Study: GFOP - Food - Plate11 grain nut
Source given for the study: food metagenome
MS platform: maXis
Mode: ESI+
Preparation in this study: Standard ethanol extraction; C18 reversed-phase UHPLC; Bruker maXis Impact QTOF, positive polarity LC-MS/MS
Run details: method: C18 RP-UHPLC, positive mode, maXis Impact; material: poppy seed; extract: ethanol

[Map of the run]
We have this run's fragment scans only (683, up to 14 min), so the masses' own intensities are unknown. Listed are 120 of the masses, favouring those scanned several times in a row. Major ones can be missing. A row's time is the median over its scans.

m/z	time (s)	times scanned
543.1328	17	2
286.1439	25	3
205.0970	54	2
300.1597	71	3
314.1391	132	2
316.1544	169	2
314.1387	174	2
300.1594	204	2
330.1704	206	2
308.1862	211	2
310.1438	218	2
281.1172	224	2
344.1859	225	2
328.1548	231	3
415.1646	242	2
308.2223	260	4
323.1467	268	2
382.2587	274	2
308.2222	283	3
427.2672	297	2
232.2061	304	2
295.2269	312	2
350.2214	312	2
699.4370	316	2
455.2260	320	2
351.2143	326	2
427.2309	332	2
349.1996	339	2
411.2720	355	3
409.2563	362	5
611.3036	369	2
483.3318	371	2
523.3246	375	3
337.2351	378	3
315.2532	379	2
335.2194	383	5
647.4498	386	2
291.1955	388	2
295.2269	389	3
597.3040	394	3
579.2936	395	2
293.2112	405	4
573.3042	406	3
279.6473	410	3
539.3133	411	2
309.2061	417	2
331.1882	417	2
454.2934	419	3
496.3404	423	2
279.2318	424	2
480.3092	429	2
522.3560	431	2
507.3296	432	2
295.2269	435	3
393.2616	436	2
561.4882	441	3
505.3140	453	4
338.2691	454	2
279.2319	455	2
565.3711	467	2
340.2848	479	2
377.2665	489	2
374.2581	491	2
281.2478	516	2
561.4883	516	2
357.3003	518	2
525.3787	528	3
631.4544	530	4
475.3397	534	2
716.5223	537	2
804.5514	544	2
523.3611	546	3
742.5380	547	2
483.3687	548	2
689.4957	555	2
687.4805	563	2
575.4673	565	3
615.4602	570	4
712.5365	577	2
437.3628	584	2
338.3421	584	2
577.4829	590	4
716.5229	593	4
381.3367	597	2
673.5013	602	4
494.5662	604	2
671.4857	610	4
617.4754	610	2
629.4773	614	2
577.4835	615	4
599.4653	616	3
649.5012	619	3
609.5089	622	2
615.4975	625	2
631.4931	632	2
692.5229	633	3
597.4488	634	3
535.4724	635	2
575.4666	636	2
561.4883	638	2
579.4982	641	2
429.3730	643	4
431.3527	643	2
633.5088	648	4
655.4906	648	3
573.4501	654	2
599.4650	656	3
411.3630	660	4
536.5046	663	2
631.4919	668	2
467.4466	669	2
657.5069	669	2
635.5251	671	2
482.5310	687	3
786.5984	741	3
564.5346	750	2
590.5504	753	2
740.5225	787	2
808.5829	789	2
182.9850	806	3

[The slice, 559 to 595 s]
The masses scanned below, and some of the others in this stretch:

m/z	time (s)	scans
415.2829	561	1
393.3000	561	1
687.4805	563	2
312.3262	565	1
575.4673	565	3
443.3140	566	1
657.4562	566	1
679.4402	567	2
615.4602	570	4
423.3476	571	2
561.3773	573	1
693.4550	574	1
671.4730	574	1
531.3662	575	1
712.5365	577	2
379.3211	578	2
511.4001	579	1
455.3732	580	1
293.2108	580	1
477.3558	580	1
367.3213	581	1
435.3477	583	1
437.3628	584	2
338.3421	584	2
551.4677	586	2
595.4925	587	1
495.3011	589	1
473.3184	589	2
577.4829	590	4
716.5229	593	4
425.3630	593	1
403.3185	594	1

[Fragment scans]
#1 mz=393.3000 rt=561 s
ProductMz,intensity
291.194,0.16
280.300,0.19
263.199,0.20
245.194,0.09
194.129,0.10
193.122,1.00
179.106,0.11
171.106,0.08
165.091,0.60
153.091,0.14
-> Best ion formula, uncertain: C24H41O4+.

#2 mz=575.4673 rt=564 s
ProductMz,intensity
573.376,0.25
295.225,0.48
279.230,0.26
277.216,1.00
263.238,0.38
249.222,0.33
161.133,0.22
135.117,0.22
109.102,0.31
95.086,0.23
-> Best ion formula, uncertain: C36H63O5+. The call may need more than this one scan.
Peak assignments:
277.216 C18H29O2+
263.238 C18H31O+
249.222 C17H29O+
161.133 C12H17+
135.117 C10H15+
109.102 C8H13+
95.086 C7H11+

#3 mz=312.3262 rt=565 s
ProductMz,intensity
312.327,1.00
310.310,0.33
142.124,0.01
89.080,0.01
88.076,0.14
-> Likely formula C20H41NO ([M+H]+, ion C20H42NO+).

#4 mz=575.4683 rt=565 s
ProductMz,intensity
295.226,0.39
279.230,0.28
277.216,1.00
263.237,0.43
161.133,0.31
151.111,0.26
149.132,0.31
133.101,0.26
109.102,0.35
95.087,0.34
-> By mass alone: 161.133 C12H17+, 149.132 C11H17+, 133.101 C10H13+. No formula scored well. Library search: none.

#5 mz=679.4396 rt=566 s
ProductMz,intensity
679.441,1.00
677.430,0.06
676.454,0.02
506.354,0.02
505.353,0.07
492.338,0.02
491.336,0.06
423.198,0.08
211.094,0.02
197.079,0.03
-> Ion formula C36H64NaO10+; adduct and structure open. Another ion of the same compound would help confirm this.

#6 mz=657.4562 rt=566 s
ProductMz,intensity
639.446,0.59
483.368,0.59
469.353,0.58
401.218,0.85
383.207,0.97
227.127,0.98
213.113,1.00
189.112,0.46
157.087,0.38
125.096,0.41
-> Best ion formula, uncertain: C36H65O10+.
Peak assignments:
639.446 C36H63O9+ (loss of H2O)
483.368 C28H51O6+
469.353 C27H49O6+
401.218 C20H33O8+
383.207 C20H31O7+
227.127 C12H19O4+
213.113 C11H17O4+
189.112 C9H17O4+
125.096 C8H13O+

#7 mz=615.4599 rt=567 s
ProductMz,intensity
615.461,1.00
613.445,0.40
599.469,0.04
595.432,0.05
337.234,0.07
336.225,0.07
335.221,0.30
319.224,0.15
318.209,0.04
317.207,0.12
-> Best ion formula, uncertain: C36H64NaO6+. A better scan would help confirm this.

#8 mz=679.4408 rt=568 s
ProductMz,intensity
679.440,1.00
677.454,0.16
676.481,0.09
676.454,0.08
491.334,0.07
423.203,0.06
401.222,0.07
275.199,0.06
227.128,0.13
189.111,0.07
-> Ion formula C36H64NaO10+; adduct and structure open. Another ion of the same compound would help confirm this.

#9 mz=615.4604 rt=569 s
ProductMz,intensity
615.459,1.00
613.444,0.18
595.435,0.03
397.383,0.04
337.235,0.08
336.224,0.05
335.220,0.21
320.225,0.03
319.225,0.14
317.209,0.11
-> Ion formula C36H64NaO6+; adduct and structure open.
Peak assignments:
615.459 C36H64NaO6+ (precursor)
337.235 C18H34NaO4+
335.220 C18H32NaO4+
319.225 C18H32NaO3+
317.209 C18H30NaO3+

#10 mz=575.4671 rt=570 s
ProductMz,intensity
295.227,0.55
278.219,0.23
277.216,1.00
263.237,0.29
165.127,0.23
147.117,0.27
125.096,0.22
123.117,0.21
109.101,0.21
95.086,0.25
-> Formula C36H62O5 ([M+H]+), rings plus double bonds: 6. No structure assigned.
Peak assignments:
295.227 C18H31O3+
277.216 C18H29O2+
263.237 C18H31O+
165.127 C11H17O+
147.117 C11H15+
125.096 C8H13O+
123.117 C9H15+
109.101 C8H13+
95.086 C7H11+

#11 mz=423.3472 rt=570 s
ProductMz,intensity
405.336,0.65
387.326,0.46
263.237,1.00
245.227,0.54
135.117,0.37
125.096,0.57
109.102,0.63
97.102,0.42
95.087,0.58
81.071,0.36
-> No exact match. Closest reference: MG 18:2 ([M+H]+ 355.2843), shifted by +68.0626 (+C5H8). So [M+H]+ of C26H46O4. Treat the relationship as a lead only.
Peak assignments:
405.336 C26H45O3+ (loss of H2O)
263.237 C18H31O+
245.227 C18H29+
135.117 C10H15+
109.102 C8H13+
97.102 C7H13+
95.087 C7H11+
81.071 C6H9+

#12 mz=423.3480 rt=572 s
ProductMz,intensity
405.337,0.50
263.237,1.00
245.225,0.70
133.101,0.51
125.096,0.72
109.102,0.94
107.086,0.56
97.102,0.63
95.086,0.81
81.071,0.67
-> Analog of MG 18:2; mass difference +68.0626, +C5H8. Ion C26H47O4+, neutral C26H46O4. The formula is firmer than the structure.
Peak assignments:
405.337 C26H45O3+ (loss of H2O)
263.237 C18H31O+
133.101 C10H13+
109.102 C8H13+
107.086 C8H11+
97.102 C7H13+
95.086 C7H11+

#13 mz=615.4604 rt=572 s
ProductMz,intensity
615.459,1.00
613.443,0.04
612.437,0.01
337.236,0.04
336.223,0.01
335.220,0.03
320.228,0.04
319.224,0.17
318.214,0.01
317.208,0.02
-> Best ion formula, uncertain: C36H64NaO6+.
Peak assignments:
615.459 C36H64NaO6+ (precursor)
337.236 C18H34NaO4+
335.220 C18H32NaO4+
319.224 C18H32NaO3+

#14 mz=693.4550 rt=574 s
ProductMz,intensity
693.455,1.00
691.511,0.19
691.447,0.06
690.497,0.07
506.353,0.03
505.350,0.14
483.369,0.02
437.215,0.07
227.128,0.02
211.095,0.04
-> Ion formula C37H66NaO10+; adduct and structure open. A better scan would help confirm this.

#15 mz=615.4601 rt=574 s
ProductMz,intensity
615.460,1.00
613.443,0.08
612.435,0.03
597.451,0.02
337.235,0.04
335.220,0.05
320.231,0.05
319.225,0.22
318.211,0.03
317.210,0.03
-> Best ion formula, uncertain: C36H64NaO6+.
Peak assignments:
615.460 C36H64NaO6+ (precursor)
597.451 C36H62NaO5+ (loss of H2O)
337.235 C18H34NaO4+
335.220 C18H32NaO4+
319.225 C18H32NaO3+
317.210 C18H30NaO3+

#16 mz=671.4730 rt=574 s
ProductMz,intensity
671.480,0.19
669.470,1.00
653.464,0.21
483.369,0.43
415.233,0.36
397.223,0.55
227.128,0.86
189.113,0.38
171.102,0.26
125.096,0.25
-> Ion formula C37H67O10+; adduct and structure open.
Peak assignments:
671.480 C37H67O10+ (precursor)
653.464 C37H65O9+ (loss of H2O)
483.369 C28H51O6+
415.233 C21H35O8+
397.223 C21H33O7+
227.128 C12H19O4+
189.113 C9H17O4+
171.102 C9H15O3+
125.096 C8H13O+

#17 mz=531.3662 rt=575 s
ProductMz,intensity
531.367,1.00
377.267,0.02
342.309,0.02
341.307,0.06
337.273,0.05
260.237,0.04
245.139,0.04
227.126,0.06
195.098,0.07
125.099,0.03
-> Best ion formula, uncertain: C30H52NaO6+.

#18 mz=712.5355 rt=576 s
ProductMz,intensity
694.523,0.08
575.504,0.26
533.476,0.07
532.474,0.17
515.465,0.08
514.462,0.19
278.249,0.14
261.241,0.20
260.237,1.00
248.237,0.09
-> A weak lead: HexCer 34:3;O3, C40H73NO9, [M+H]+.
Peak assignments:
575.504 C37H67O4+
532.474 C34H62NO3+
514.462 C34H60NO2+
278.249 C18H32NO+
260.237 C18H30N+
248.237 C17H30N+

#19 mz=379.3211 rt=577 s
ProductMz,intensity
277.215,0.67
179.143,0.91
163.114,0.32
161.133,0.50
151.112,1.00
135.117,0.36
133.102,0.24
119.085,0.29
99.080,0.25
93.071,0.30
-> Ion formula C24H43O3+; adduct and structure open.
Peak assignments:
179.143 C12H19O+
161.133 C12H17+
151.112 C10H15O+
135.117 C10H15+
133.102 C10H13+
119.085 C9H11+
99.080 C6H11O+
93.071 C7H9+

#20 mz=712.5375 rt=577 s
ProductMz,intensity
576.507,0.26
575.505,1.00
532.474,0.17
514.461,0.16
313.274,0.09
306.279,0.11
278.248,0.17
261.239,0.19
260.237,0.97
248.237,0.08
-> A weak lead: HexCer 34:3;O3, C40H73NO9, [M+H]+.
Peak assignments:
575.505 C37H67O4+
532.474 C34H62NO3+
313.274 C19H37O3+
306.279 C20H36NO+
278.248 C18H32NO+
260.237 C18H30N+
248.237 C17H30N+

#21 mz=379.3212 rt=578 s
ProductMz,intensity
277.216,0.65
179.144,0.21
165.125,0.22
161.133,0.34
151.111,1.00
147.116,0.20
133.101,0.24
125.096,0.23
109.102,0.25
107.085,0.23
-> Ion formula C24H43O3+; adduct and structure open.
Peak assignments:
277.216 C18H29O2+
179.144 C12H19O+
161.133 C12H17+
133.101 C10H13+
125.096 C8H13O+
109.102 C8H13+
107.085 C8H11+

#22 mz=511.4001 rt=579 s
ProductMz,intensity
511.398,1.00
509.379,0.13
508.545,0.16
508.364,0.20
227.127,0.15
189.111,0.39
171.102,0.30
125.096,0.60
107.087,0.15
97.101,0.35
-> Best ion formula, uncertain: C30H55O6+.

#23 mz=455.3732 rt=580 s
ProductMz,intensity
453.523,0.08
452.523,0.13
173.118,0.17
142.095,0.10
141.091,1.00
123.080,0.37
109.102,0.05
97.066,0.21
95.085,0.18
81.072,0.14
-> Best ion formula, uncertain: C27H51O5+. Another ion of the same compound would help confirm this.
Peak assignments:
173.118 C9H17O3+
141.091 C8H13O2+
123.080 C8H11O+
109.102 C8H13+
97.066 C6H9O+
95.085 C7H11+

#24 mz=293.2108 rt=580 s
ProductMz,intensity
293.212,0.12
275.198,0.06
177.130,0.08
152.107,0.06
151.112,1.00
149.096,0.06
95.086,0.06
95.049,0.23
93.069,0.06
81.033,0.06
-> Best ion formula, uncertain: C18H29O3+. Possibly formed in the source.
Peak assignments:
293.212 C18H29O3+ (precursor)
151.112 C10H15O+
149.096 C10H13O+
95.086 C7H11+
95.049 C6H7O+
81.033 C5H5O+

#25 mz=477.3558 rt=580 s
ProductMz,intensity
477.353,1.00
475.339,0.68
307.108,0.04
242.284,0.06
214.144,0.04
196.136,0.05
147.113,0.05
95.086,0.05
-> By mass alone: 147.113 C6H15N2O2+, 95.086 C7H11+. No formula scored well. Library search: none.

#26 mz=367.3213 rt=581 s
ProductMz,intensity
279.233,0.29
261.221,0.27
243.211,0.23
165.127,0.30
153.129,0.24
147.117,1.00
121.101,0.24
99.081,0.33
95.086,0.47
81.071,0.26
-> Best ion formula, uncertain: C23H43O3+.
Peak assignments:
279.233 C18H31O2+ (loss of C5H12O)
165.127 C11H17O+
147.117 C11H15+
121.101 C9H13+
99.081 C6H11O+
95.086 C7H11+

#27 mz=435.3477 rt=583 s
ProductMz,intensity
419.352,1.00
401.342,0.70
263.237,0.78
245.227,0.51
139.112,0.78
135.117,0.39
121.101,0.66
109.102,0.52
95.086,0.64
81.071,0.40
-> Best ion formula, uncertain: C27H47O4+.
Peak assignments:
263.237 C18H31O+
245.227 C18H29+
139.112 C9H15O+
135.117 C10H15+
121.101 C9H13+
109.102 C8H13+
95.086 C7H11+

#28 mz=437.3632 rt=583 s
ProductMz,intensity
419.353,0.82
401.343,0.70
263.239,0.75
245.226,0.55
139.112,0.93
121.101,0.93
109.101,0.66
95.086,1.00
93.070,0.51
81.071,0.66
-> Likely formula C27H48O4 ([M+H]+, ion C27H49O4+).
Structure candidates for C27H48O4 [M+H]+, most likely first:
3-[(9Z,12Z)-octadeca-9,12-dienoyl]oxynonanoic acid, CCCCCC=CCC=CCCCCCCCC(=O)OC(CCCCCC)CC(=O)O, p=20%
CCCCCC=CCC=CCCCCCCCC(=O)OCCCCCCCCC(=O)O (in silico), p=7%
3-[(10Z,13Z)-nonadeca-10,13-dienoyl]oxyoctanoic acid, CCCCCC=CCC=CCCCCCCCCC(=O)OC(CCCCC)CC(=O)O, p=5%
5-[(9Z,12Z)-octadeca-9,12-dienoyl]oxynonanoic acid, CCCCCC=CCC=CCCCCCCCC(=O)OC(CCCC)CCCC(=O)O, p=4%
something else, p=64%
Peak assignments:
419.353 C27H47O3+ (loss of H2O)
401.343 C27H45O2+ (loss of 2 H2O)
245.226 C18H29+
139.112 C9H15O+
121.101 C9H13+
109.101 C8H13+
95.086 C7H11+
93.070 C7H9+

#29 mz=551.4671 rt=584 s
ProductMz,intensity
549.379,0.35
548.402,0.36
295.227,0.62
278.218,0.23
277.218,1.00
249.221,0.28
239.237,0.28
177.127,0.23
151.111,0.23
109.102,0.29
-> Best ion formula, uncertain: C34H63O5+. The call may need more than this one scan.
Peak assignments:
295.227 C18H31O3+
277.218 C18H29O2+
239.237 C16H31O+
177.127 C12H17O+
151.111 C10H15O+
109.102 C8H13+

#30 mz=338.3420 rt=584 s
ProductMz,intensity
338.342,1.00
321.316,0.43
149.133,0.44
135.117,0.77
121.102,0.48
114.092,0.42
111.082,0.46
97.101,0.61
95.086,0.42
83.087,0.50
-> Likely formula C22H43NO ([M+H]+, ion C22H44NO+).
Peak assignments:
338.342 C22H44NO+ (precursor)
321.316 C22H41O+ (loss of NH3)
149.133 C11H17+
135.117 C10H15+
121.102 C9H13+
114.092 C6H12NO+
97.101 C7H13+
95.086 C7H11+

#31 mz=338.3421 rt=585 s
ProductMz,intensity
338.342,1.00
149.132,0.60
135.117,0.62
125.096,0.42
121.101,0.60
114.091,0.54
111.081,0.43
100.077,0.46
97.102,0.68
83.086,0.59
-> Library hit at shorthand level: FA 22:1 amide | C22H43NO | [M+H]+. The chain is known only by its carbons and double bonds.
Peak assignments:
338.342 C22H44NO+ (precursor)
149.132 C11H17+
135.117 C10H15+
125.096 C8H13O+
121.101 C9H13+
114.091 C6H12NO+
111.081 C7H11O+
97.102 C7H13+
83.086 C6H11+

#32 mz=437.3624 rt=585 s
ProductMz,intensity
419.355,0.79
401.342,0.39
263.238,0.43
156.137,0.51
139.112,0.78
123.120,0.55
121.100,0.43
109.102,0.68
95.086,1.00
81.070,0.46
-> Ion formula C27H49O4+; adduct and structure open.
Peak assignments:
401.342 C27H45O2+ (loss of 2 H2O)
263.238 C18H31O+
139.112 C9H15O+
109.102 C8H13+
95.086 C7H11+
81.070 C6H9+

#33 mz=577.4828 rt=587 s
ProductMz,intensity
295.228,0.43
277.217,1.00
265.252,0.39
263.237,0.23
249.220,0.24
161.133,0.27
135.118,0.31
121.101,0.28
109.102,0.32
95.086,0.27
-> Best ion formula, uncertain: C36H65O5+.
Peak assignments:
295.228 C18H31O3+
277.217 C18H29O2+
265.252 C18H33O+
161.133 C12H17+
135.118 C10H15+
121.101 C9H13+
109.102 C8H13+
95.086 C7H11+

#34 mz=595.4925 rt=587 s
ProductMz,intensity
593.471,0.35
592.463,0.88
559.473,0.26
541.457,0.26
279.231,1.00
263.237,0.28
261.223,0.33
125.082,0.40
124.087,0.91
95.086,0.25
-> Best ion formula, uncertain: C36H67O6+. The call may need more than this one scan.

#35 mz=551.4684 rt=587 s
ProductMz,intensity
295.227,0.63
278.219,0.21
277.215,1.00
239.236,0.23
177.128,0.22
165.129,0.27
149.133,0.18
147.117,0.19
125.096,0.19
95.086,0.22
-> Best ion formula, uncertain: C34H63O5+.
Peak assignments:
295.227 C18H31O3+
177.128 C12H17O+
165.129 C11H17O+
149.133 C11H17+
147.117 C11H15+
125.096 C8H13O+
95.086 C7H11+

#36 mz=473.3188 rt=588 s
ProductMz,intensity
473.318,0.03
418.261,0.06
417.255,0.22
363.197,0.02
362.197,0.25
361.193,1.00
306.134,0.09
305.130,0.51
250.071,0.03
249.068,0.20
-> Likely formula C29H45O3P ([M+H]+, ion C29H46O3P+).
Structure candidates for C29H45O3P [M+H]+, most likely first:
CC(C)(C)c1ccc(OP(C)(=O)Oc2ccc(C(C)(C)C)cc2C(C)(C)C)c(C(C)(C)C)c1, p=25%
bis(2,4-ditert-butylphenyl) methyl phosphite, COP(Oc1ccc(C(C)(C)C)cc1C(C)(C)C)Oc1ccc(C(C)(C)C)cc1C(C)(C)C, p=14%
Cc1cc(C(C)(C)C)c(OP(O)Oc2ccc(C(C)(C)C)cc2C(C)(C)C)c(C(C)(C)C)c1, p=11%
something else, p=50%
Peak assignments:
473.318 C29H46O3P+ (precursor)
417.255 C25H38O3P+ (loss of C4H8)
361.193 C21H30O3P+
305.130 C17H22O3P+
249.068 C13H14O3P+

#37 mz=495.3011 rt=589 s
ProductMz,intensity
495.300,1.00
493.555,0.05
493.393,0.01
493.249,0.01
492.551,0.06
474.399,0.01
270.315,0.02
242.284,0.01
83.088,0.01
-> Appears at about the same time as scan 36, and the two masses fit one molecule, C29H45O3P, as [M+H]+ there and [M+Na]+ here. That would make the ion C29H45NaO3P+.

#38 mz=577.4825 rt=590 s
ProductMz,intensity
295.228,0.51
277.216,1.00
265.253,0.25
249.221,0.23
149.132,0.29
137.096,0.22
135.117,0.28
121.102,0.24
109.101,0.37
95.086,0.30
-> Best ion formula, uncertain: C36H65O5+.
Peak assignments:
295.228 C18H31O3+
277.216 C18H29O2+
265.253 C18H33O+
249.221 C17H29O+
149.132 C11H17+
137.096 C9H13O+
135.117 C10H15+
121.102 C9H13+
109.101 C8H13+
95.086 C7H11+

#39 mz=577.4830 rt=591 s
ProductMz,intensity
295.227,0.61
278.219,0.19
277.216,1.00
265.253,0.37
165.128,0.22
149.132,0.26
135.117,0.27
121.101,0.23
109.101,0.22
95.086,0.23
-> Best ion formula, uncertain: C36H65O5+.
Peak assignments:
295.227 C18H31O3+
265.253 C18H33O+
165.128 C11H17O+
149.132 C11H17+
135.117 C10H15+
121.101 C9H13+
109.101 C8H13+
95.086 C7H11+

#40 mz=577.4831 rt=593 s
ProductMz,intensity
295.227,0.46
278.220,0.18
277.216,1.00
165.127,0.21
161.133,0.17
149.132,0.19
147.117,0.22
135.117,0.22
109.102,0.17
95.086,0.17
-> Best ion formula, uncertain: C36H65O5+. A better scan would help confirm this.
Peak assignments:
295.227 C18H31O3+
277.216 C18H29O2+
165.127 C11H17O+
161.133 C12H17+
149.132 C11H17+
147.117 C11H15+
135.117 C10H15+
109.102 C8H13+
95.086 C7H11+

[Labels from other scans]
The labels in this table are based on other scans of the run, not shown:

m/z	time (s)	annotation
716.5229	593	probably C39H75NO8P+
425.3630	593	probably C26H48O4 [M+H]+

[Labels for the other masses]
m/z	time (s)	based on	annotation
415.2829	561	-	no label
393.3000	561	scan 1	tentatively C24H41O4+
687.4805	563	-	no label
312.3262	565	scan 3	probably C20H41NO [M+H]+
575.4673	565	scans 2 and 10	probably C36H62O5 [M+H]+
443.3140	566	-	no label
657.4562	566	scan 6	tentatively C36H65O10+
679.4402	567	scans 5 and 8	probably C36H64NaO10+
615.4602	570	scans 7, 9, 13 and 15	tentatively C36H64NaO6+
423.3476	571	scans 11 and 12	probably C26H46O4 [M+H]+
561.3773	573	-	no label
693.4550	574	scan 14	probably C37H66NaO10+
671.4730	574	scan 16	C37H67O10+
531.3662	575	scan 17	tentatively C30H52NaO6+
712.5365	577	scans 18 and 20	tentatively HexCer 34:3;O3, C40H73NO9 [M+H]+
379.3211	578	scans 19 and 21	C24H43O3+
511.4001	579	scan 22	tentatively C30H55O6+
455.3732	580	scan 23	tentatively C27H51O5+
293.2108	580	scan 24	tentatively C18H29O3+
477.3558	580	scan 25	no label
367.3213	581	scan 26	tentatively C23H43O3+
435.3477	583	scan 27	tentatively C27H47O4+
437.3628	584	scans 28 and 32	probably C27H48O4 [M+H]+
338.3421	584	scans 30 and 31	putatively FA 22:1 amide, C22H43NO [M+H]+, usually a lab contaminant
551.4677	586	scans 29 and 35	tentatively C34H63O5+
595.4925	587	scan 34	tentatively C36H67O6+
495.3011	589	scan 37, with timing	probably [M+Na]+ of the molecule that gives 473.3184 (C29H45O3P)
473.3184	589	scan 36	probably C29H45O3P [M+H]+
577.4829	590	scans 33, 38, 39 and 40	tentatively C36H65O5+
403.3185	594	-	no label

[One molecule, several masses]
- At 589 s, 2 masses probably come from one molecule, C29H45O3P: 473.3184 [M+H]+ and 495.3011 [M+Na]+.